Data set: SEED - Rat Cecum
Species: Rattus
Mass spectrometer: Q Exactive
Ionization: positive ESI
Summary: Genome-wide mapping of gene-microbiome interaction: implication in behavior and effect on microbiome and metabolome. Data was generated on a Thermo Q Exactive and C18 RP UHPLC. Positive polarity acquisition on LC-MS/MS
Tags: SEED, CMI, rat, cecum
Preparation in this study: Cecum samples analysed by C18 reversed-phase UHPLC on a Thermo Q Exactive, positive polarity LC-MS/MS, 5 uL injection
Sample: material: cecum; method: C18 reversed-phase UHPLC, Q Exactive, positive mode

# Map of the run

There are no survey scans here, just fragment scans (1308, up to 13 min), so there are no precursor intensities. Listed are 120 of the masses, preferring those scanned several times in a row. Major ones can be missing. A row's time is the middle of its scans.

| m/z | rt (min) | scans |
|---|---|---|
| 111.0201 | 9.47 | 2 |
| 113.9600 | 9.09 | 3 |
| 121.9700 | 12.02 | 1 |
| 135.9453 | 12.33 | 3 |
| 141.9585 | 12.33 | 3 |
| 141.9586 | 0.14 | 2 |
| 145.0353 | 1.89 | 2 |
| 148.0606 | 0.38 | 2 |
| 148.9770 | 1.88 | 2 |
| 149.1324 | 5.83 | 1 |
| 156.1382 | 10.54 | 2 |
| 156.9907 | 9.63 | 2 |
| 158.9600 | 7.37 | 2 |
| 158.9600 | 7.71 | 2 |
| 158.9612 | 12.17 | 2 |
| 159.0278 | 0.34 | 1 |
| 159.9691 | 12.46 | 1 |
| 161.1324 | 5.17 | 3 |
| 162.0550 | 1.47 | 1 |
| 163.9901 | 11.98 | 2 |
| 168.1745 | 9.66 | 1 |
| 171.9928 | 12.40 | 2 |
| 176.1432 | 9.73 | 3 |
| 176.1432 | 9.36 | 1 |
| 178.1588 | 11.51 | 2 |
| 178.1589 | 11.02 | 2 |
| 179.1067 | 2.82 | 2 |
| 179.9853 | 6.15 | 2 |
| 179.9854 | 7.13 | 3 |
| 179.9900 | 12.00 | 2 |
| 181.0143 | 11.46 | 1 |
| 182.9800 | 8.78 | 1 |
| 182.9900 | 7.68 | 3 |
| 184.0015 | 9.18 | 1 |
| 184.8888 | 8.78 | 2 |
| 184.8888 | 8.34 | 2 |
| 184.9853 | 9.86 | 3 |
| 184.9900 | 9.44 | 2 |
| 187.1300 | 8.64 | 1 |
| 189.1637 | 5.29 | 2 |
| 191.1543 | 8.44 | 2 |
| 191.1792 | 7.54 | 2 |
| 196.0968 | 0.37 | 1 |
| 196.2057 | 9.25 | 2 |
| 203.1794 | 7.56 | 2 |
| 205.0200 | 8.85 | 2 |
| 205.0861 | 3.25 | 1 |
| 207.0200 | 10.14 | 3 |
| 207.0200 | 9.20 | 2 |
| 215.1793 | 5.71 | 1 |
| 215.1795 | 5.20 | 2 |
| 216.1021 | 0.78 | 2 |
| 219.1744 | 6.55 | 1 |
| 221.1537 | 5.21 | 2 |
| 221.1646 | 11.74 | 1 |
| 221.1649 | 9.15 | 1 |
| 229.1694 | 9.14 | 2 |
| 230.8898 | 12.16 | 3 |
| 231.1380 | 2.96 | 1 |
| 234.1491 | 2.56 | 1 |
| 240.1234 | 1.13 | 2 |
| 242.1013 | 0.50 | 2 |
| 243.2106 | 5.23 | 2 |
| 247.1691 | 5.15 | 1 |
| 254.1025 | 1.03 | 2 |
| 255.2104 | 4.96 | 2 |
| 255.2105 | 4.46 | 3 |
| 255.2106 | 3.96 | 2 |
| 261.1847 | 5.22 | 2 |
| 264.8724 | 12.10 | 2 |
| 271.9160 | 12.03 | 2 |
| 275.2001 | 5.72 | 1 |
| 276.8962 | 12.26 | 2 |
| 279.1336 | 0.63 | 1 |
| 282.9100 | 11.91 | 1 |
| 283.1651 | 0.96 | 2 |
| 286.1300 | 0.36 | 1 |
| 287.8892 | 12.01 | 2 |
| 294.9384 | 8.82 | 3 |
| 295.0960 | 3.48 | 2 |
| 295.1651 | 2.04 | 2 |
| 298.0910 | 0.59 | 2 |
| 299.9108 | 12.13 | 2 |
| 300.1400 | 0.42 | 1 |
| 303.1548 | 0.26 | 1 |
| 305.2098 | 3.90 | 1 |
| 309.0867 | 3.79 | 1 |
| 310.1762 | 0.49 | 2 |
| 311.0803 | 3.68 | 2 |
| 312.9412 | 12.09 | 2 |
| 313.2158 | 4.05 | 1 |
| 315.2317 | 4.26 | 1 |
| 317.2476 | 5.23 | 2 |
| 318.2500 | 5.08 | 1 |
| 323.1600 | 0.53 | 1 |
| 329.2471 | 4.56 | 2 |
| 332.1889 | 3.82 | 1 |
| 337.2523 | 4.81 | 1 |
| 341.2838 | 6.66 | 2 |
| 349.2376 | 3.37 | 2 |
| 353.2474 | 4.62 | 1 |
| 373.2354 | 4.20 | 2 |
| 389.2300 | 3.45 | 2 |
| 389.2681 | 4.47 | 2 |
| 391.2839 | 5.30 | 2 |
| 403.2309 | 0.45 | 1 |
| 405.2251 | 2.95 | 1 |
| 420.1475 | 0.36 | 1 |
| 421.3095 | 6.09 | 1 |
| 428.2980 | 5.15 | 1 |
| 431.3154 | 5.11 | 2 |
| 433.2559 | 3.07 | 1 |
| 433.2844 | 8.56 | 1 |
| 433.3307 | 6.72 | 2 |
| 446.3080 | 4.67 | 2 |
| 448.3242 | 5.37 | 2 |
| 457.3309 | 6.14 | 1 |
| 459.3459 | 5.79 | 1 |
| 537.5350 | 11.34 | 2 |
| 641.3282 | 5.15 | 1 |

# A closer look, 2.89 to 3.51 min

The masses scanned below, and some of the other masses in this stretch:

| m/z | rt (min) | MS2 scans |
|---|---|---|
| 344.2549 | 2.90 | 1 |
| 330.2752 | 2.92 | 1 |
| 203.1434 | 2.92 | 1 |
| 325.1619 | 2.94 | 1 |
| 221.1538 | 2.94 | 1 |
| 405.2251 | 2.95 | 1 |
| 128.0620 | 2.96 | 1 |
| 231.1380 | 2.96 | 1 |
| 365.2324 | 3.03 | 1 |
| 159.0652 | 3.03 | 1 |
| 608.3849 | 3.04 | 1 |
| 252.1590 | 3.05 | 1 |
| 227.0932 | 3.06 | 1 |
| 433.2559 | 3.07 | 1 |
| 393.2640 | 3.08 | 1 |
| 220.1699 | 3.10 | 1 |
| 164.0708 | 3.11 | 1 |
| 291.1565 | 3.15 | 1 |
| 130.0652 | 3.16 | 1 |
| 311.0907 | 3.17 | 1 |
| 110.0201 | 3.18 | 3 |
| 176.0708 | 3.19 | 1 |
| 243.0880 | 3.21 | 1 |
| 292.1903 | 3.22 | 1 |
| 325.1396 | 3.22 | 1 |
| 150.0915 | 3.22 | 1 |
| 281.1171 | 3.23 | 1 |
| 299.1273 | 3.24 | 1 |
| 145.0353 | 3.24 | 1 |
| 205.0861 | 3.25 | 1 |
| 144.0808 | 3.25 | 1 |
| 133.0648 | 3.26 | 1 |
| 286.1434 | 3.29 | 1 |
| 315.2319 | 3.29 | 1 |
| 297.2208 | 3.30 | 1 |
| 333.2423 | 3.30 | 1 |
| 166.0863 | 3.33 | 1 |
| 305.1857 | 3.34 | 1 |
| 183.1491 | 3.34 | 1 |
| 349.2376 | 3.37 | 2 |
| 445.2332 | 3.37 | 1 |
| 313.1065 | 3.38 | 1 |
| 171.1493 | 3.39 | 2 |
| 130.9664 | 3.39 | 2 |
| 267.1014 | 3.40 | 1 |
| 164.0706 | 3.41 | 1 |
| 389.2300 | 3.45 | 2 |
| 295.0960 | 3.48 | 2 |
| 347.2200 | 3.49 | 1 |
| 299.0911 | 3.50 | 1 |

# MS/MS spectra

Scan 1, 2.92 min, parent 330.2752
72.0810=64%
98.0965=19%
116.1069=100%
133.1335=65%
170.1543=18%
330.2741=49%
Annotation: Assigned ions: 133.1335 C6H17N2O+, 116.1069 C6H14NO+, 98.0965 C6H12N+, 72.0810 C4H10N+. Likely formula C17H35N3O3 ([M+H]+, ion C17H36N3O3+).

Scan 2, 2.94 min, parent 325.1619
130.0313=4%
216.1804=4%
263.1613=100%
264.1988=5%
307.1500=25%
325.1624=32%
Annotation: Tentative composition C15H26NaO6+.

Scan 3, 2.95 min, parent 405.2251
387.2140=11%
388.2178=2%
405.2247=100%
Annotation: Likely formula C21H34O6 ([M+Na]+, ion C21H34NaO6+).
Chance of each structure for C21H34O6 [M+Na]+:
Sarcostin, CC(O)C1(O)CCC2(O)C3(O)CC=C4CC(O)CCC4(C)C3CC(O)C12C: 0.16
CC(O)C1(O)CCC2(O)C3CC=C4CC(O)CCC4(C)C3C(O)C2(O)C1C: 0.03
other: 0.81

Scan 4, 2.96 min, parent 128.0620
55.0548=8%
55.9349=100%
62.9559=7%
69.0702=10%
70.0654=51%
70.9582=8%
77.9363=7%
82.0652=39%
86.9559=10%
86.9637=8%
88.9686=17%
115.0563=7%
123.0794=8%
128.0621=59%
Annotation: Likely inorganic or metal-containing ion. This scan alone may not settle the call.

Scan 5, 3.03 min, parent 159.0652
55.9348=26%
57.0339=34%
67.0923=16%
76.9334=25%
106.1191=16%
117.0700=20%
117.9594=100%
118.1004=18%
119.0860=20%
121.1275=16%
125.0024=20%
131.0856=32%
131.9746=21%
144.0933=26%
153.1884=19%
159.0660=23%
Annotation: Tentative composition C7H11O4+. This scan alone may not settle the call.

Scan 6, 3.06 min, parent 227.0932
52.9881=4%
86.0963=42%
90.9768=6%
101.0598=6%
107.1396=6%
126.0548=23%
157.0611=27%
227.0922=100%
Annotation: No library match. Formula: undetermined. Low-mass fragments fit 101.0598 C5H9O2+, 86.0963 C5H12N+. Possible markers: 86.0963 (leucine or isoleucine immonium).

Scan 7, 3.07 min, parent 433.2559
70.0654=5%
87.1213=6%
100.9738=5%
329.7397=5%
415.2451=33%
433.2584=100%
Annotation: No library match. Candidate ion formulas, none certain: C20H37N2O8+ 0.08. Precursor loses H2O to 415.2451. Low-mass fragments fit 70.0654 C4H8N+. Possible markers: 70.0654 (proline immonium).

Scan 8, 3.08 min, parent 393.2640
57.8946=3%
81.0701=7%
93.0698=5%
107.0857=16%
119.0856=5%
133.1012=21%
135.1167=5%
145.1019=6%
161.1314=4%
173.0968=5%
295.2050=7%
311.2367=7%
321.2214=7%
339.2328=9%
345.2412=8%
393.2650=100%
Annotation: Peaks explained: 345.2412 C22H33O3+, 339.2328 C23H31O2+, 295.2050 C21H27O+, 133.1012 C10H13+, 107.0857 C8H11+, 81.0701 C6H9+. Tentative composition C23H37O5+.
Chance of each structure for C23H36O5 [M+H]+:
CC(CCC(=O)O)C1CCC2C(C=O)C(C3(C)CCC(O)CC3=O)CCC12C: 0.24
CC12CCC(O)CC1CCC1C2CCC2(C)C1CCC21OCOC12COCO2: 0.16
CC12CCCCC1CCC1C2C(O)CC2(C)C1CCC21OCOC12COCO2: 0.06
other: 0.54

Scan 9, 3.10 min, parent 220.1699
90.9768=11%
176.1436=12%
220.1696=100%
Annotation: Likely formula C14H21NO ([M+H]+, ion C14H22NO+). This scan alone may not settle the call.

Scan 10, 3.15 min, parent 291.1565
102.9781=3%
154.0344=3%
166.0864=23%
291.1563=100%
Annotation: Tentative composition C15H24NaO4+. This scan alone may not settle the call.

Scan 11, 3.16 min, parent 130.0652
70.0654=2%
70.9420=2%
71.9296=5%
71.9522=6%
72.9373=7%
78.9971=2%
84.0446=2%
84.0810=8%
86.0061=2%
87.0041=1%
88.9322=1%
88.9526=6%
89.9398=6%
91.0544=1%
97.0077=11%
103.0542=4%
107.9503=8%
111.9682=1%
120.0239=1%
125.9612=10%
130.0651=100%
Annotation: The ion is C9H8N+. This ion alone may not settle the call.

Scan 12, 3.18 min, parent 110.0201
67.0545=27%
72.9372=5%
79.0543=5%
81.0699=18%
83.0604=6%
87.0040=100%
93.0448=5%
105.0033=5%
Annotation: Likely inorganic or metal-containing ion. This scan alone may not settle the call.

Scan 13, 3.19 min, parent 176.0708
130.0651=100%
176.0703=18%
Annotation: [M+H]+ of C10H9NO2, probably Indole-3-acetic acid, O=C(O)Cc1c[nH]c2ccccc12.
Chance of each structure for C10H9NO2 [M+H]+:
Indole-3-acetic acid, O=C(O)Cc1c[nH]c2ccccc12: 0.77
other: 0.23

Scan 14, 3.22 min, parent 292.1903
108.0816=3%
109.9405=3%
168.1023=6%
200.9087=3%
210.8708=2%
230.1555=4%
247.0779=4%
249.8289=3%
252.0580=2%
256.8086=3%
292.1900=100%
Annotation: Tentative composition C17H26NO3+. This scan alone may not settle the call.

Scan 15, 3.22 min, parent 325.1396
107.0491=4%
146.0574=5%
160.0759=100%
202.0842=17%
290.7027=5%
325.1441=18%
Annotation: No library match. Candidate ion formulas, none certain: C15H21N2O6+ 0.58. Top candidate: [M+H]+ of C15H20N2O6. Assuming C15H21N2O6+: fragments: 160.0759 C10H10NO+, 107.0491 C7H7O+.

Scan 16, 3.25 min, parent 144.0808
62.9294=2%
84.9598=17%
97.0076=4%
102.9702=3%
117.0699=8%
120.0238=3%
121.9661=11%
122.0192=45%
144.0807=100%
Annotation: The ion is C10H10N+. May be an in-source fragment.

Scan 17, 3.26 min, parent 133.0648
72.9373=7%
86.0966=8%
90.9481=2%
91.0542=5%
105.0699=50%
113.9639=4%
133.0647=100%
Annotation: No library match. Formula: undetermined. Precursor loses CO to 105.0699. Low-mass fragments fit 105.0699 C8H9+, 91.0542 C7H7+, 86.0966 C5H12N+. Possible markers: 86.0966 (leucine or isoleucine immonium).

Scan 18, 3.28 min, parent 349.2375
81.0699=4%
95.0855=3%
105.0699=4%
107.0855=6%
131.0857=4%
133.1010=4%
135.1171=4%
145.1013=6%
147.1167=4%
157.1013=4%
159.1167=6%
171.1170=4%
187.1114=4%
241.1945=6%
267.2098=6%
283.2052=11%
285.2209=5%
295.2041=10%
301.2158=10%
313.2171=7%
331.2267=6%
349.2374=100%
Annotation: Assigned ions: 313.2171 C21H29O2+, 301.2158 C20H29O2+, 283.2052 C20H27O+, 241.1945 C18H25+, 145.1013 C11H13+, 107.0855 C8H11+. Tentatively Alfadolone, CC12CC(=O)C3C(CCC4CC(O)CCC43C)C1CCC2C(=O)CO (C21H32O4, [M+H]+).
Chance of each structure for C21H32O4 [M+H]+:
Alfadolone, CC12CC(=O)C3C(CCC4CC(O)CCC43C)C1CCC2C(=O)CO: 0.61
CC(=O)C1(O)CCC2C3CCC4CC(O)CCC4(C)C3C(=O)CC21C: 0.07
CC12CCCCC1CCC1C2C2CC3(C(O)O2)C(C(=O)CO)CCC13: 0.05
CC12CCC(O)CC1CCC1C2C(=O)CC2(C)C1CCC(=O)C2(C)O: 0.04
other: 0.23

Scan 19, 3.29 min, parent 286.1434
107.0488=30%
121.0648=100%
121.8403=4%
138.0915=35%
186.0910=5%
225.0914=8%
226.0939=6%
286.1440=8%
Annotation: Assigned ions: 225.0914 C15H13O2+, 186.0910 C12H12NO+, 138.0915 C8H12NO+, 121.0648 C8H9O+, 107.0488 C7H7O+. [M+H]+ of C17H19NO3, probably 3-(4-hydroxyphenyl)-N-[2-(4-hydroxyphenyl)ethyl]propanamide, O=C(CCc1ccc(O)cc1)NCCc1ccc(O)cc1. Class: Phenols.
Chance of each structure for C17H19NO3 [M+H]+:
3-(4-hydroxyphenyl)-N-[2-(4-hydroxyphenyl)ethyl]propanamide, O=C(CCc1ccc(O)cc1)NCCc1ccc(O)cc1: 0.72
other: 0.28

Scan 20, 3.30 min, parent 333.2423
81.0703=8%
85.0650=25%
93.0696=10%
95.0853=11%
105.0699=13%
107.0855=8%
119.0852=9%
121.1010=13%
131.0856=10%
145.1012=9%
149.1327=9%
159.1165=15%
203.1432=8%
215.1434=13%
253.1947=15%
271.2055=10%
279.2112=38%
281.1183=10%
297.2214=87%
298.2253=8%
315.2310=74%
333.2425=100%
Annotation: Peaks explained: 315.2310 C21H31O2+, 297.2214 C21H29O+, 279.2112 C21H27+, 253.1947 C19H25+, 159.1165 C12H15+, 85.0650 C5H9O+. Tentatively Alfaxalone, CC(=O)C1CCC2C3CCC4CC(O)CCC4(C)C3C(=O)CC12C or a related isomer (C21H32O3, [M+H]+).
Chance of each structure for C21H32O3 [M+H]+:
Alfaxalone, CC(=O)C1CCC2C3CCC4CC(O)CCC4(C)C3C(=O)CC12C: 0.45
CC(=O)C1CCC2C3CCC4CC(O)CCC4(C)C3C3OC3C12C: 0.07
CC(=O)C1CCC2C3CCC4CC(O)CCC4(C)C34OC4CC12C: 0.05
CC1OC2C(=O)C3C(CCC4CC(O)CCC43C)C3CCC1C23C: 0.05
CC(=O)C1CCC2C3CCC4CCC(O)CC4(C)C3C(=O)CC12C: 0.05
other: 0.33

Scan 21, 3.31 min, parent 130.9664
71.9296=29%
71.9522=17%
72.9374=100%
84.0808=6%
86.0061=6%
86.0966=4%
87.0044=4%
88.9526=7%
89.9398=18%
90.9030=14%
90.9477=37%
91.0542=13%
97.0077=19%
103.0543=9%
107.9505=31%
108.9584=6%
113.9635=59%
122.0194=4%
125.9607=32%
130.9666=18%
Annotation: Likely inorganic or metal-containing ion.

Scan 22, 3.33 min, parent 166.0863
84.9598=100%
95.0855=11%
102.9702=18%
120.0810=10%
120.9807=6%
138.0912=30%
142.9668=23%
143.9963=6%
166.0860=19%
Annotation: Assigned product ions: 138.0912 C8H12NO+, 95.0855 C7H11+. The ion is C9H12NO2+. Much of the strong signal is not assigned to this ion.

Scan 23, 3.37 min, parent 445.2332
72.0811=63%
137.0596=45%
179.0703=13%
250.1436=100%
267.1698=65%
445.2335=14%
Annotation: Fragments: 267.1698 C14H23N2O3+, 250.1436 C14H20NO3+, 72.0811 C4H10N+. Tentatively JBIR-94, COc1cc(CCC(=O)NCCCCNC(=O)CCc2ccc(O)c(OC)c2)ccc1O (C24H32N2O6, [M+H]+).
Chance of each structure for C24H32N2O6 [M+H]+:
JBIR-94, COc1cc(CCC(=O)NCCCCNC(=O)CCc2ccc(O)c(OC)c2)ccc1O: 0.70
other: 0.30

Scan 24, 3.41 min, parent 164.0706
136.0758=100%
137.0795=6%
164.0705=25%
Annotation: The ion is C9H10NO2+. This scan alone may not settle the call.

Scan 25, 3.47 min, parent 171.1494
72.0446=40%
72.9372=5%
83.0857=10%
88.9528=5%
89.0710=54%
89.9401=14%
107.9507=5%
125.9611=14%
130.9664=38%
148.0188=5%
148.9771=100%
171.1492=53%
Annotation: Assigned product ions: 89.0710 C3H9N2O+, 83.0857 C6H11+, 72.0446 C3H6NO+. Tentative composition C9H19N2O+.

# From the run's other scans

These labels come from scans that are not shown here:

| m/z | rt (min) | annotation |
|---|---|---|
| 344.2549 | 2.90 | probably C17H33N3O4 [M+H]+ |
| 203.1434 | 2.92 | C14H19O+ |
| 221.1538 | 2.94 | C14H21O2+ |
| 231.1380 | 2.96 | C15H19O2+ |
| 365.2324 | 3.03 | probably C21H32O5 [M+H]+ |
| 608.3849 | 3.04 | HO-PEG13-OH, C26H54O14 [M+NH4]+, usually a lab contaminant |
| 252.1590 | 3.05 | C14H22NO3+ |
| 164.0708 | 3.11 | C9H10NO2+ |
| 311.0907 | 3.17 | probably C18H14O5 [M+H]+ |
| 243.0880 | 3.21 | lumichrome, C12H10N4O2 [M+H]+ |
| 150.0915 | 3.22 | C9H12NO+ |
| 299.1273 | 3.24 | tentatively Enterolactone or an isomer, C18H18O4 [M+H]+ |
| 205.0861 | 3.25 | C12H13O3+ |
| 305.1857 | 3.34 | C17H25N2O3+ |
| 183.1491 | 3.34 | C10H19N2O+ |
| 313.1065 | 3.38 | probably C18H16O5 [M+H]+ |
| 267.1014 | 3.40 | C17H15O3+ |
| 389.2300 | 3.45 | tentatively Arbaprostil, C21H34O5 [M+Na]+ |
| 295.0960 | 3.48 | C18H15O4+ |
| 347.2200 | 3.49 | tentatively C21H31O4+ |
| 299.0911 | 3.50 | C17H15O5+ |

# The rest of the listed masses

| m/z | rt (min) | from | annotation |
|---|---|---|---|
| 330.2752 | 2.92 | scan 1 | probably C17H35N3O3 [M+H]+ |
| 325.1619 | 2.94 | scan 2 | tentatively C15H26NaO6+ |
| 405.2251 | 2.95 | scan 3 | probably C21H34O6 [M+Na]+ |
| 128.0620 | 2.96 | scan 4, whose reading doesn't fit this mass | not assigned |
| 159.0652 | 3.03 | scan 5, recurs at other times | tentatively C7H11O4+ (perhaps background, or a peak's tail) |
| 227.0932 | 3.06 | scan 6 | not assigned |
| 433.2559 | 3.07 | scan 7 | not assigned |
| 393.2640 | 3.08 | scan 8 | tentatively C23H37O5+ |
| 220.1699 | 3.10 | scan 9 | probably C14H21NO [M+H]+ |
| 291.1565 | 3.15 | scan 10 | tentatively C15H24NaO4+ |
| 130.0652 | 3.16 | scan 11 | probably C9H8N+ |
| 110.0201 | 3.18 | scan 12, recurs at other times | probably an inorganic or metal-containing ion (perhaps background, or a peak's tail) |
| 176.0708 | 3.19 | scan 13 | likely Indole-3-acetic acid, C10H9NO2 [M+H]+ |
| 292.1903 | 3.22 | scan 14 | tentatively C17H26NO3+ |
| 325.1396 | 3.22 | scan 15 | not assigned |
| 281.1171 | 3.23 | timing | probably [M+H-H2O]+ of the molecule that gives 299.1273 (tentatively Enterolactone or an isomer) |
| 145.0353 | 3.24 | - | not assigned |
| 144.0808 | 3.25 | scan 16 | probably C10H10N+ |
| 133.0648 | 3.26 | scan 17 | not assigned |
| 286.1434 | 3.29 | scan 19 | likely 3-(4-hydroxyphenyl)-N-[2-(4-hydroxyphenyl)ethyl]propanamide, C17H19NO3 [M+H]+ |
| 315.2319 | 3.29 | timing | probably [M+H-H2O]+ of the molecule that gives 333.2423 (tentatively Alfaxalone or an isomer) |
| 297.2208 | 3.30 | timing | probably [M+H-2H2O]+ of the molecule that gives 333.2423 (tentatively Alfaxalone or an isomer) |
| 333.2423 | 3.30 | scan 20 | tentatively Alfaxalone or an isomer, C21H32O3 [M+H]+ |
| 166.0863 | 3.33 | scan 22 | probably C9H12NO2+ (the spectrum may be mixed) |
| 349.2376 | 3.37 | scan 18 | tentatively Alfadolone, C21H32O4 [M+H]+ |
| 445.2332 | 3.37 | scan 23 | tentatively JBIR-94, C24H32N2O6 [M+H]+ |
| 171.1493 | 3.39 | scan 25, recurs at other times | tentatively C9H19N2O+ (perhaps background, or a peak's tail) |
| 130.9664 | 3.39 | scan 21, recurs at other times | probably an inorganic or metal-containing ion (perhaps background, or a peak's tail) |
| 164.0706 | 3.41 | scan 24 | probably C9H10NO2+ |

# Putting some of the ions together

- At 3.24 min, 2 masses probably come from one molecule, tentatively Enterolactone or an isomer (C18H18O4): 299.1273 [M+H]+ and 281.1171 [M+H-H2O]+.
- At 3.30 min, 3 masses probably come from one molecule, tentatively Alfaxalone or an isomer (C21H32O3): 333.2423 [M+H]+, 315.2319 [M+H-H2O]+ and 297.2208 [M+H-2H2O]+.